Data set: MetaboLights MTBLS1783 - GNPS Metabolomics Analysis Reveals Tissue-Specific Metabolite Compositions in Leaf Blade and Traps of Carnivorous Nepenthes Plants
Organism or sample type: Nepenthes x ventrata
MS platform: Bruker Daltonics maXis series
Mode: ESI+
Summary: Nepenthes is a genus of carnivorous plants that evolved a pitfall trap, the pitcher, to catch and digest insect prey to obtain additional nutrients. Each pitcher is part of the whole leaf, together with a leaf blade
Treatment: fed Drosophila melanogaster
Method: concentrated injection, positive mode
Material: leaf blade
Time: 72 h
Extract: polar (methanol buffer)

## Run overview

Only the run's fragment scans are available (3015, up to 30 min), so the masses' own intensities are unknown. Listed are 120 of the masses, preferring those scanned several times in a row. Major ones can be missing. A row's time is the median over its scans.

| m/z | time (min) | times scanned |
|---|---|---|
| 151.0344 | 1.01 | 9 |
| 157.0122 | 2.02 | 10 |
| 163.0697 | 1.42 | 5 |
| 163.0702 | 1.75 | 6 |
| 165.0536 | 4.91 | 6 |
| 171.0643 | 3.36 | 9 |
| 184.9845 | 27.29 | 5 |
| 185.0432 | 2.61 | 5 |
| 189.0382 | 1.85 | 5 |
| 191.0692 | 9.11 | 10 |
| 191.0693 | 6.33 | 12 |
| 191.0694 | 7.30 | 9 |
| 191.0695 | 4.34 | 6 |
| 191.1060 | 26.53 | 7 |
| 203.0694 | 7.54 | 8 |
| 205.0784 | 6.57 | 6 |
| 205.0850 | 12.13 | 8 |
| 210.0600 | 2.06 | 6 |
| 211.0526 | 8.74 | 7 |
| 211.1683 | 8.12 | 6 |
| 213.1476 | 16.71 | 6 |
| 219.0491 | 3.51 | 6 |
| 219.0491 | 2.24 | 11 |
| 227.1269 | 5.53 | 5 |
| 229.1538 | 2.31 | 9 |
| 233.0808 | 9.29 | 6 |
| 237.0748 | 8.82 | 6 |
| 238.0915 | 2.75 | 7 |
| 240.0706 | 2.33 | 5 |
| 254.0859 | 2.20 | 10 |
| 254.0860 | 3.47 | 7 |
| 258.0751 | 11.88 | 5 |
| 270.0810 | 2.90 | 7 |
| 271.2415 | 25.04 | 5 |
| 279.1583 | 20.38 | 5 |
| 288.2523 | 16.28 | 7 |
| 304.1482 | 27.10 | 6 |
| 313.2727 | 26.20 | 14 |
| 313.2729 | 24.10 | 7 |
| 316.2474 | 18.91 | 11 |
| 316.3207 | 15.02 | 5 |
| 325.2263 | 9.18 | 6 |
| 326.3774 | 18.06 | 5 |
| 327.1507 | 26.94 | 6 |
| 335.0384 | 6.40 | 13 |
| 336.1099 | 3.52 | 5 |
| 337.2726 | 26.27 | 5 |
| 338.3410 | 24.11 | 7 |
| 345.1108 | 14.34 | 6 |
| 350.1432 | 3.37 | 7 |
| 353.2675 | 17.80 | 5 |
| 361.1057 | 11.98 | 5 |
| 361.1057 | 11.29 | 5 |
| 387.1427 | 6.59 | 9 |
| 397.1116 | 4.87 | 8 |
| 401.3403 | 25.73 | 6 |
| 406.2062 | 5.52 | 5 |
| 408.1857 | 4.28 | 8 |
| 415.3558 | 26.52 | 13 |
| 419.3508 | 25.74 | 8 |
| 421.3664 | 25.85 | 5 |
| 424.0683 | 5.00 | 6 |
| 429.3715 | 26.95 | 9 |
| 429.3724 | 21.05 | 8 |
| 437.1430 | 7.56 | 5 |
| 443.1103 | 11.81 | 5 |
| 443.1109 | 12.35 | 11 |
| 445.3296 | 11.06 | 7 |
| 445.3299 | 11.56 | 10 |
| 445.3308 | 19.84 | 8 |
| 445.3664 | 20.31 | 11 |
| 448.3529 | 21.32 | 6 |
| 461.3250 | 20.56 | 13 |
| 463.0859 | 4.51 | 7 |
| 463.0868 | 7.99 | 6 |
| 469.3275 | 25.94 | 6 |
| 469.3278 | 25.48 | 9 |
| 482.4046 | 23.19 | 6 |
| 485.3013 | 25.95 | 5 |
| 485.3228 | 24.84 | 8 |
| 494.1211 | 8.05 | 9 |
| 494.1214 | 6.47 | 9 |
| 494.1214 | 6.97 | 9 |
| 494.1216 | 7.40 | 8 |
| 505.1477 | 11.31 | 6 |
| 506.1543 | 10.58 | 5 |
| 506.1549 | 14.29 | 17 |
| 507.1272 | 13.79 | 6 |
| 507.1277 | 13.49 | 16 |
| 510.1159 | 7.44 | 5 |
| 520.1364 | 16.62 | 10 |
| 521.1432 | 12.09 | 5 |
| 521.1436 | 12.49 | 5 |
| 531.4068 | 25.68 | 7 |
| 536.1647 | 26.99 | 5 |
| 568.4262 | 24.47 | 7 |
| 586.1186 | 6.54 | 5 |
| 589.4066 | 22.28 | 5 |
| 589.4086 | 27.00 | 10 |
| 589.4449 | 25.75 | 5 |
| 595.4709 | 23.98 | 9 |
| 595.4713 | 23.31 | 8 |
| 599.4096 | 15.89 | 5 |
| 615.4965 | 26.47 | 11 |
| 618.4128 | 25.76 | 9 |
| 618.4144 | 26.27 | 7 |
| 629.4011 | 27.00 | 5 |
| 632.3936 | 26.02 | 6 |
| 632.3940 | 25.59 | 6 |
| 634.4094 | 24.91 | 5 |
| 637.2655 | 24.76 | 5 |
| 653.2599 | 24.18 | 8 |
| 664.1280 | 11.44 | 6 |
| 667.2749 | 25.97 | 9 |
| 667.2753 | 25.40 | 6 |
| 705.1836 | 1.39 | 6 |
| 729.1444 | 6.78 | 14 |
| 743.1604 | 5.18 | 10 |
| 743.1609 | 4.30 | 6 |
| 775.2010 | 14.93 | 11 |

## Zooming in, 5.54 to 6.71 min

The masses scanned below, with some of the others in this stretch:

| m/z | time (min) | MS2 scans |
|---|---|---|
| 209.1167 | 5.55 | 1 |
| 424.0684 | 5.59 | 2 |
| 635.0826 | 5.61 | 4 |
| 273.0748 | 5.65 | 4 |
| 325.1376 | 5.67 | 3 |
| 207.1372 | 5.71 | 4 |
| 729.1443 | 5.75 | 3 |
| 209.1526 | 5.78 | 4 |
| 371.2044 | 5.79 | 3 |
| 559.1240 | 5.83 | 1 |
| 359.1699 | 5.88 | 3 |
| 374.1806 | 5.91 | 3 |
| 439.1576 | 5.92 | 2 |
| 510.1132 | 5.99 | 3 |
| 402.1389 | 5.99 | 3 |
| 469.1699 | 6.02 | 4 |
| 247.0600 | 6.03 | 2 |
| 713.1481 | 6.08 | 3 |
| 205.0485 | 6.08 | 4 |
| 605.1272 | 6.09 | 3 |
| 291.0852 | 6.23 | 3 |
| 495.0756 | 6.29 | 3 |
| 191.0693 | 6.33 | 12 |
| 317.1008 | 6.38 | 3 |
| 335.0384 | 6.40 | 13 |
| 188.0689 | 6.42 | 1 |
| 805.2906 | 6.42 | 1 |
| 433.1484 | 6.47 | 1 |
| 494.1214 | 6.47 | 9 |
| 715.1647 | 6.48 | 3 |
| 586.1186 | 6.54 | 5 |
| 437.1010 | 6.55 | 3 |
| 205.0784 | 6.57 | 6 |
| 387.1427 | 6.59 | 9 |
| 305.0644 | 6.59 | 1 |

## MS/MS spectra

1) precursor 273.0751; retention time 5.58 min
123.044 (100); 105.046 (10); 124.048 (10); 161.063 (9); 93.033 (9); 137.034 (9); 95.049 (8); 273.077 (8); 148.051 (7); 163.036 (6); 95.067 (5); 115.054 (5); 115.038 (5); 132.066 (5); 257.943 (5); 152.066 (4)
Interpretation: Tentative composition C15H13O5+.
Peak formulas, by exact mass:
  93.033 = C6H5O+
  95.049 = C6H7O+
  115.038 = C5H7O3+
  115.054 = C9H7+
  123.044 = C7H7O2+
  273.077 = C15H13O5+ (precursor)

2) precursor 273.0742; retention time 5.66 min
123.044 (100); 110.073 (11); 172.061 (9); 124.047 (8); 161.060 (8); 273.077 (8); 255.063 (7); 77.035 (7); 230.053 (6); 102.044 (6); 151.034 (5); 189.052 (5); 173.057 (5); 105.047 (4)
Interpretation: Tentative composition C15H13O5+. This scan alone may not settle the call.
Peak formulas, by exact mass:
  123.044 = C7H7O2+
  161.060 = C10H9O2+
  273.077 = C15H13O5+ (precursor)

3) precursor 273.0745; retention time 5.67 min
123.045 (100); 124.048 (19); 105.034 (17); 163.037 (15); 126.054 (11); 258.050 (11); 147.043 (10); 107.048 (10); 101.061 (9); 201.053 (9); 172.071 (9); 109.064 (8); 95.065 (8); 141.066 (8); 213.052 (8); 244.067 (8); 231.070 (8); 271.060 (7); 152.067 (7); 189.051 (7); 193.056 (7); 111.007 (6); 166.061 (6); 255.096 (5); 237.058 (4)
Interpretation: Tentative composition C15H13O5+.

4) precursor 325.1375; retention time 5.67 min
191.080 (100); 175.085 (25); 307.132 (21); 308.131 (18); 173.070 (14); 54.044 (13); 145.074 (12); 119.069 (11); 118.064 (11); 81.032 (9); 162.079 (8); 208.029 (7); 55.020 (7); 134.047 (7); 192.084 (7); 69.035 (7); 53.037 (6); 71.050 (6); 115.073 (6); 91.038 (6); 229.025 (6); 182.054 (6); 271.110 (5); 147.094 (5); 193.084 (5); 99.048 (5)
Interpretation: Likely Quinoxalinedione + 2Methyl +, Cc1cc2[nH]c(=O)c(=O)n(CC(O)C(O)C(O)CO)c2cc1C (C15H20N2O6, [M+H]+).
Candidates for C15H20N2O6 [M+H]+, with the chance of each:
  Quinoxalinedione + 2Methyl +, Cc1cc2[nH]c(=O)c(=O)n(CC(O)C(O)C(O)CO)c2cc1C (0.79)
  none of these (0.21)
Peak formulas, by exact mass:
  71.050 = C4H7O+
  91.038 = C3H7O3+
  118.064 = C8H8N+
  173.070 = C10H9N2O+
  191.080 = C10H11N2O2+

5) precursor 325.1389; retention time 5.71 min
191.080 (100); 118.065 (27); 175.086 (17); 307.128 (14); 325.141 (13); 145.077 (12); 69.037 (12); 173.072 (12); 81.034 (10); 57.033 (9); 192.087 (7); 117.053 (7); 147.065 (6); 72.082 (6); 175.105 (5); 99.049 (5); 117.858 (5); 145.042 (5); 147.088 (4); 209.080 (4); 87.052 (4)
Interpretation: The ion is C15H21N2O6+. This scan alone may not settle the call.

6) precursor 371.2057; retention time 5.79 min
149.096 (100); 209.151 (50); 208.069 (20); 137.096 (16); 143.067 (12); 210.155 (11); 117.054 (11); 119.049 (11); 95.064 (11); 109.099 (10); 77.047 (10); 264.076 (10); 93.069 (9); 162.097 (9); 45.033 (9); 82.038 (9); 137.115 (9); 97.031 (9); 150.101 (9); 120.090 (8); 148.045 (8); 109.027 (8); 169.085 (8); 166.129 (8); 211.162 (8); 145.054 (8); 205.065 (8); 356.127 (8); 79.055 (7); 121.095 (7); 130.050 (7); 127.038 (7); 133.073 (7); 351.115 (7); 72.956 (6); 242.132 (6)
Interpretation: Tentative composition C19H31O7+. This scan alone may not settle the call.
Peak formulas, by exact mass:
  45.033 = C2H5O+
  79.055 = C6H7+
  93.069 = C7H9+
  109.027 = C6H5O2+
  117.054 = C5H9O3+
  119.049 = C8H7O+
  127.038 = C6H7O3+
  137.096 = C9H13O+
  149.096 = C10H13O+
  169.085 = C9H13O3+

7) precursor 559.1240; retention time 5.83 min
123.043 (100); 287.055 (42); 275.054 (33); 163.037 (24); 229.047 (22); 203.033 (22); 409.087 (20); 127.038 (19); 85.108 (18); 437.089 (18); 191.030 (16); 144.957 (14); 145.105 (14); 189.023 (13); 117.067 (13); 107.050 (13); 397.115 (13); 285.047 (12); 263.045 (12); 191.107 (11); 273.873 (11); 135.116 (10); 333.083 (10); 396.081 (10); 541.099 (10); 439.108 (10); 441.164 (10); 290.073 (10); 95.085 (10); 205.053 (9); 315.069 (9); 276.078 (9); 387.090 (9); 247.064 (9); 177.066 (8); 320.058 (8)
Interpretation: Fragments with one fitting formula: 135.116 C10H15+, 127.038 C6H7O3+.

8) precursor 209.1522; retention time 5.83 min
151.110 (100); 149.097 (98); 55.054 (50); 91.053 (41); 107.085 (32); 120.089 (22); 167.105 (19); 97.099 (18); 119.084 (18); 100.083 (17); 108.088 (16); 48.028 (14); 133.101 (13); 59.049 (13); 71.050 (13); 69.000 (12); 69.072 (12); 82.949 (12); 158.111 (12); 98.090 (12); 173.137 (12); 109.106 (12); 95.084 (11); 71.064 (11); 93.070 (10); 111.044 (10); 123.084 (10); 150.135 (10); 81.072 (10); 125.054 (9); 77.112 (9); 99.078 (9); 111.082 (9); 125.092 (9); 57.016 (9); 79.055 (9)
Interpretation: Tentative composition C13H21O2+.
Candidates for C13H22O3 [M+H-H2O]+, with the chance of each:
  9-Epiblumenol B, CC1=CC(=O)CC(C)(C)C1(O)CCC(C)O (0.15)
  none of these (0.85)
Peak formulas, by exact mass:
  55.054 = C4H7+
  59.049 = C3H7O+
  93.070 = C7H9+
  107.085 = C8H11+
  111.044 = C6H7O2+
  119.084 = C9H11+
  133.101 = C10H13+
  149.097 = C10H13O+
  151.110 = C10H15O+

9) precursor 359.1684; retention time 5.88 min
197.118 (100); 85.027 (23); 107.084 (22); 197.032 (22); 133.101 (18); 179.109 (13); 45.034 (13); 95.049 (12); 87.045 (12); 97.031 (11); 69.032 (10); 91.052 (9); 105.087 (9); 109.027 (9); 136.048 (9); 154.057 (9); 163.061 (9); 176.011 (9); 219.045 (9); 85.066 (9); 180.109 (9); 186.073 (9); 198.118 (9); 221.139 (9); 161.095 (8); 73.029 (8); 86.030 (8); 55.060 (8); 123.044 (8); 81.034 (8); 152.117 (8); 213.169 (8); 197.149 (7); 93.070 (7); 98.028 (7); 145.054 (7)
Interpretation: Tentative composition C17H27O8+.

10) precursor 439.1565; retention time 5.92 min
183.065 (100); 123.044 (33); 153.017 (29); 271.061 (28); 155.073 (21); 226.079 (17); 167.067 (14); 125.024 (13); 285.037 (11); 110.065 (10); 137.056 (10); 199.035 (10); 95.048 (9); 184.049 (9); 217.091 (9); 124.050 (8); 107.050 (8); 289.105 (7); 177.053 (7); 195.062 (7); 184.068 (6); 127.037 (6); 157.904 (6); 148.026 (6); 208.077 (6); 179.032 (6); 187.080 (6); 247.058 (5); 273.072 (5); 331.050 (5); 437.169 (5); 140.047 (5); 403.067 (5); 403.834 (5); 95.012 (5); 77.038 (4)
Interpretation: Tentative composition C21H27O10+. This scan alone may not settle the call.
Peak formulas, by exact mass:
  77.038 = C6H5+
  95.012 = C5H3O2+
  123.044 = C7H7O2+
  153.017 = C7H5O4+
  183.065 = C9H11O4+

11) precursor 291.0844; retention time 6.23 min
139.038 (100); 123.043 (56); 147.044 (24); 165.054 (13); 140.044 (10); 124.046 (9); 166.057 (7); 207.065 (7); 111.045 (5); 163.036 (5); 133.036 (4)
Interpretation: Likely epicatechin, Oc1cc(O)c2c(c1)OC(c1ccc(O)c(O)c1)C(O)C2 (C15H14O6, [M+H]+). Class: Flavonoids.
Candidates for C15H14O6 [M+H]+, with the chance of each:
  epicatechin, Oc1cc(O)c2c(c1)OC(c1ccc(O)c(O)c1)C(O)C2 (0.80)
  none of these (0.20)
Peak formulas, by exact mass:
  123.043 = C7H7O2+
  139.038 = C7H7O3+
  147.044 = C9H7O2+
  165.054 = C9H9O3+
  207.065 = C11H11O4+

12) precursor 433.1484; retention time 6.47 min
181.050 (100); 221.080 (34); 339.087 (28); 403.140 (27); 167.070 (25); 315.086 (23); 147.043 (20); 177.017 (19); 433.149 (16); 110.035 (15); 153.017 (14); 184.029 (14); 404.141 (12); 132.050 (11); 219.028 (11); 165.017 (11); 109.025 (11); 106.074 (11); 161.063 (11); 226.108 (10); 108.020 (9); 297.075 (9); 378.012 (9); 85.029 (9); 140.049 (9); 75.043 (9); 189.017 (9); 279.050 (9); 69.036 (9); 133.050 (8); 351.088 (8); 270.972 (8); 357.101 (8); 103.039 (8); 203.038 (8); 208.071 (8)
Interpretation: Tentative composition C22H25O9+.
Peak formulas, by exact mass:
  75.043 = C3H7O2+
  85.029 = C4H5O2+
  103.039 = C4H7O3+
  110.035 = C6H6O2+•
  133.050 = C5H9O4+
  147.043 = C9H7O2+
  153.017 = C7H5O4+
  167.070 = C9H11O3+
  177.017 = C9H5O4+
  181.050 = C9H9O4+
  219.028 = C11H7O5+
  221.080 = C12H13O4+
  279.050 = C13H11O7+
  297.075 = C17H13O5+
  315.086 = C17H15O6+
  433.149 = C22H25O9+ (precursor)

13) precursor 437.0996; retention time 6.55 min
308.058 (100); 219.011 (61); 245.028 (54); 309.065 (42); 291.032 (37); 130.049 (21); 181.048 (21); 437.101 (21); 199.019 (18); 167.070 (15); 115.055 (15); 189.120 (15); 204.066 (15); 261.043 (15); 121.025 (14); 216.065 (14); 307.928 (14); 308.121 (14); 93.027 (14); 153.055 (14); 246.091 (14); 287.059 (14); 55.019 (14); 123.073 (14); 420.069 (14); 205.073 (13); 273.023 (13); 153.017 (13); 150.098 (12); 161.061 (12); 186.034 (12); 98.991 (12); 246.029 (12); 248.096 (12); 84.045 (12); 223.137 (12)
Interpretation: Ion C19H21N2O8S+, likely [M+H]+ of C19H20N2O8S; structure open. This scan alone may not settle the call.
Peak formulas, by exact mass:
  84.045 = C4H6NO+
  115.055 = C9H7+
  121.025 = C2H5N2O4+
  130.049 = C5H8NO3+
  153.017 = C7H5O4+
  153.055 = C8H9O3+
  167.070 = C9H11O3+
  199.019 = C3H7N2O8+
  204.066 = C11H10NO3+
  205.073 = C11H11NO3+•
  216.065 = C12H10NO3+
  219.011 = C11H7O3S+
  245.028 = C9H9O8+
  246.091 = C17H12NO+
  261.043 = C10H13O6S+
  287.059 = C12H15O6S+
  291.032 = C14H11O5S+
  308.058 = C14H14NO5S+
  309.065 = C14H15NO5S+•
  437.101 = C19H21N2O8S+ (precursor)

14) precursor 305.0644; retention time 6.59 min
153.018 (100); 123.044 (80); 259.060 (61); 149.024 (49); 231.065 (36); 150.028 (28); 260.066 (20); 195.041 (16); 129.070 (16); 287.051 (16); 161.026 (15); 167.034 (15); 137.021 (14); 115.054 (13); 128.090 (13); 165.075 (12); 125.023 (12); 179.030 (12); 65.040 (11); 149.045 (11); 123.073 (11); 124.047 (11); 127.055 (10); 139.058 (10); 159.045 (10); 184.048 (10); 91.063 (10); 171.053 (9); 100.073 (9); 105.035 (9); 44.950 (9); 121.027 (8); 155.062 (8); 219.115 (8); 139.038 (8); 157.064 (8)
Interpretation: Tentatively Taxifolin, O=C1c2c(O)cc(O)cc2OC(c2ccc(O)c(O)c2)C1O (C15H12O7, [M+H]+).
Candidates for C15H12O7 [M+H]+, with the chance of each:
  Taxifolin, O=C1c2c(O)cc(O)cc2OC(c2ccc(O)c(O)c2)C1O (0.57)
  none of these (0.43)
Peak formulas, by exact mass:
  115.054 = C9H7+
  123.044 = C7H7O2+
  125.023 = C6H5O3+
  129.070 = C10H9+
  139.038 = C7H7O3+
  153.018 = C7H5O4+
  157.064 = C11H9O+
  167.034 = C8H7O4+
  231.065 = C13H11O4+
  259.060 = C14H11O5+

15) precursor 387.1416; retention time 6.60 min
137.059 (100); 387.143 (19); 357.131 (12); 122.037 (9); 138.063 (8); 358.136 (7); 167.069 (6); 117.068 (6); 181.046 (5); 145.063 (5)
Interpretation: Tentative composition C21H23O7+.
Peak formulas, by exact mass:
  137.059 = C8H9O2+
  167.069 = C9H11O3+
  387.143 = C21H23O7+ (precursor)

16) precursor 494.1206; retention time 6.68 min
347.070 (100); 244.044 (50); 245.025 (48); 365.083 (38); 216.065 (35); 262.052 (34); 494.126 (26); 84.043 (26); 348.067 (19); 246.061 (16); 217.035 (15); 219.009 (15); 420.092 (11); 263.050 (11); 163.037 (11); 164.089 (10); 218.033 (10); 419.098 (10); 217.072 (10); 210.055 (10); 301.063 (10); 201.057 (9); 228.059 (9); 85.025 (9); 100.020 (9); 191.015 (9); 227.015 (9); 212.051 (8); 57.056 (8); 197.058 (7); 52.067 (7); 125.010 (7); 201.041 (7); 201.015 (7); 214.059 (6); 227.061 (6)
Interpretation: Ion C21H24N3O9S+, likely [M+H]+ of C21H23N3O9S; structure open. Class: Carboxylic acids and derivatives.
Candidates for C21H23N3O9S [M+H]+, with the chance of each:
  CC1=C(SCC(NC(=O)CCC(N)C(=O)O)C(=O)NCC(=O)O)C(=O)c2c(O)cccc2C1=O (0.50)
  none of these (0.50)
Peak formulas, by exact mass:
  84.043 = C4H6NO+
  163.037 = C7H5N3O2+•
  191.015 = C10H7O2S+
  210.055 = C13H8NO2+
  212.051 = C4H10N3O7+
  216.065 = C12H10NO3+
  218.033 = C4H12NO7S+
  219.009 = C9H5N3O2S+•
  228.059 = C12H10N3S+
  244.044 = C9H10NO7+
  246.061 = C9H12NO7+
  263.050 = C8H11N2O8+
  301.063 = C15H13N2O3S+
  347.070 = C16H15N2O5S+
  348.067 = C20H14NO3S+
  365.083 = C19H15N3O3S+•
  419.098 = C15H21N3O9S+•
  494.126 = C21H24N3O9S+ (precursor)

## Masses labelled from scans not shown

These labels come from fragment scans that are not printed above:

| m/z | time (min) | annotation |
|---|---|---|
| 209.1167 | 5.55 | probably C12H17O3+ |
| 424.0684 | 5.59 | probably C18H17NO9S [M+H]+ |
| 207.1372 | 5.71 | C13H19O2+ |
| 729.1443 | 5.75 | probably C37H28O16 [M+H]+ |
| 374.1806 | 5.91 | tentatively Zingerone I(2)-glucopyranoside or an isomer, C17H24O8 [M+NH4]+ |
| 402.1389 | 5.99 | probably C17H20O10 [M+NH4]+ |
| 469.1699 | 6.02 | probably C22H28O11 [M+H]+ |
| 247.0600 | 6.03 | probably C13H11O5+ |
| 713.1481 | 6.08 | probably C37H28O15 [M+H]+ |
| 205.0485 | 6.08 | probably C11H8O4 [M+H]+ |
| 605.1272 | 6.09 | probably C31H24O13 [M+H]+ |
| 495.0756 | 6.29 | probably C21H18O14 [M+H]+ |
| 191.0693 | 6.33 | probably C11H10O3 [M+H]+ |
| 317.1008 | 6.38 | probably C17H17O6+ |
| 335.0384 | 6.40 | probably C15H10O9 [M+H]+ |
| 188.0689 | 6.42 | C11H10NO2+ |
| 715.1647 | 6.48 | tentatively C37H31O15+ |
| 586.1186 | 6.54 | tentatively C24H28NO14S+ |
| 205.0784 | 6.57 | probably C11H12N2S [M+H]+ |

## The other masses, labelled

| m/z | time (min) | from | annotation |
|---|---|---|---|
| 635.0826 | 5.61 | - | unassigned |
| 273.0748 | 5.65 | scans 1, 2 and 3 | tentatively C15H13O5+ |
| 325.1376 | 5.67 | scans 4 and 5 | likely Quinoxalinedione + 2Methyl +, C15H20N2O6 [M+H]+ |
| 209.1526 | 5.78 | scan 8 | tentatively C13H21O2+ |
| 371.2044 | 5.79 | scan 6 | tentatively C19H31O7+ |
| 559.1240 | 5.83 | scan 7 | unassigned |
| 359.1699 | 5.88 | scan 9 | tentatively C17H27O8+ |
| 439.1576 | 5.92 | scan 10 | tentatively C21H27O10+ |
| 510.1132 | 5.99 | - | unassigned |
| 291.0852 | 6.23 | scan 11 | likely epicatechin, C15H14O6 [M+H]+ |
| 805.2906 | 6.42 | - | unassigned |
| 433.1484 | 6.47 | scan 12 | tentatively C22H25O9+ |
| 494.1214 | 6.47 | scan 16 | probably C21H23N3O9S [M+H]+ |
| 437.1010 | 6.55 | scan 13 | probably C19H20N2O8S [M+H]+ |
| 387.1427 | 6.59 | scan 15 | tentatively C21H23O7+ |
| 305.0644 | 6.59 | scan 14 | tentatively Taxifolin, C15H12O7 [M+H]+ |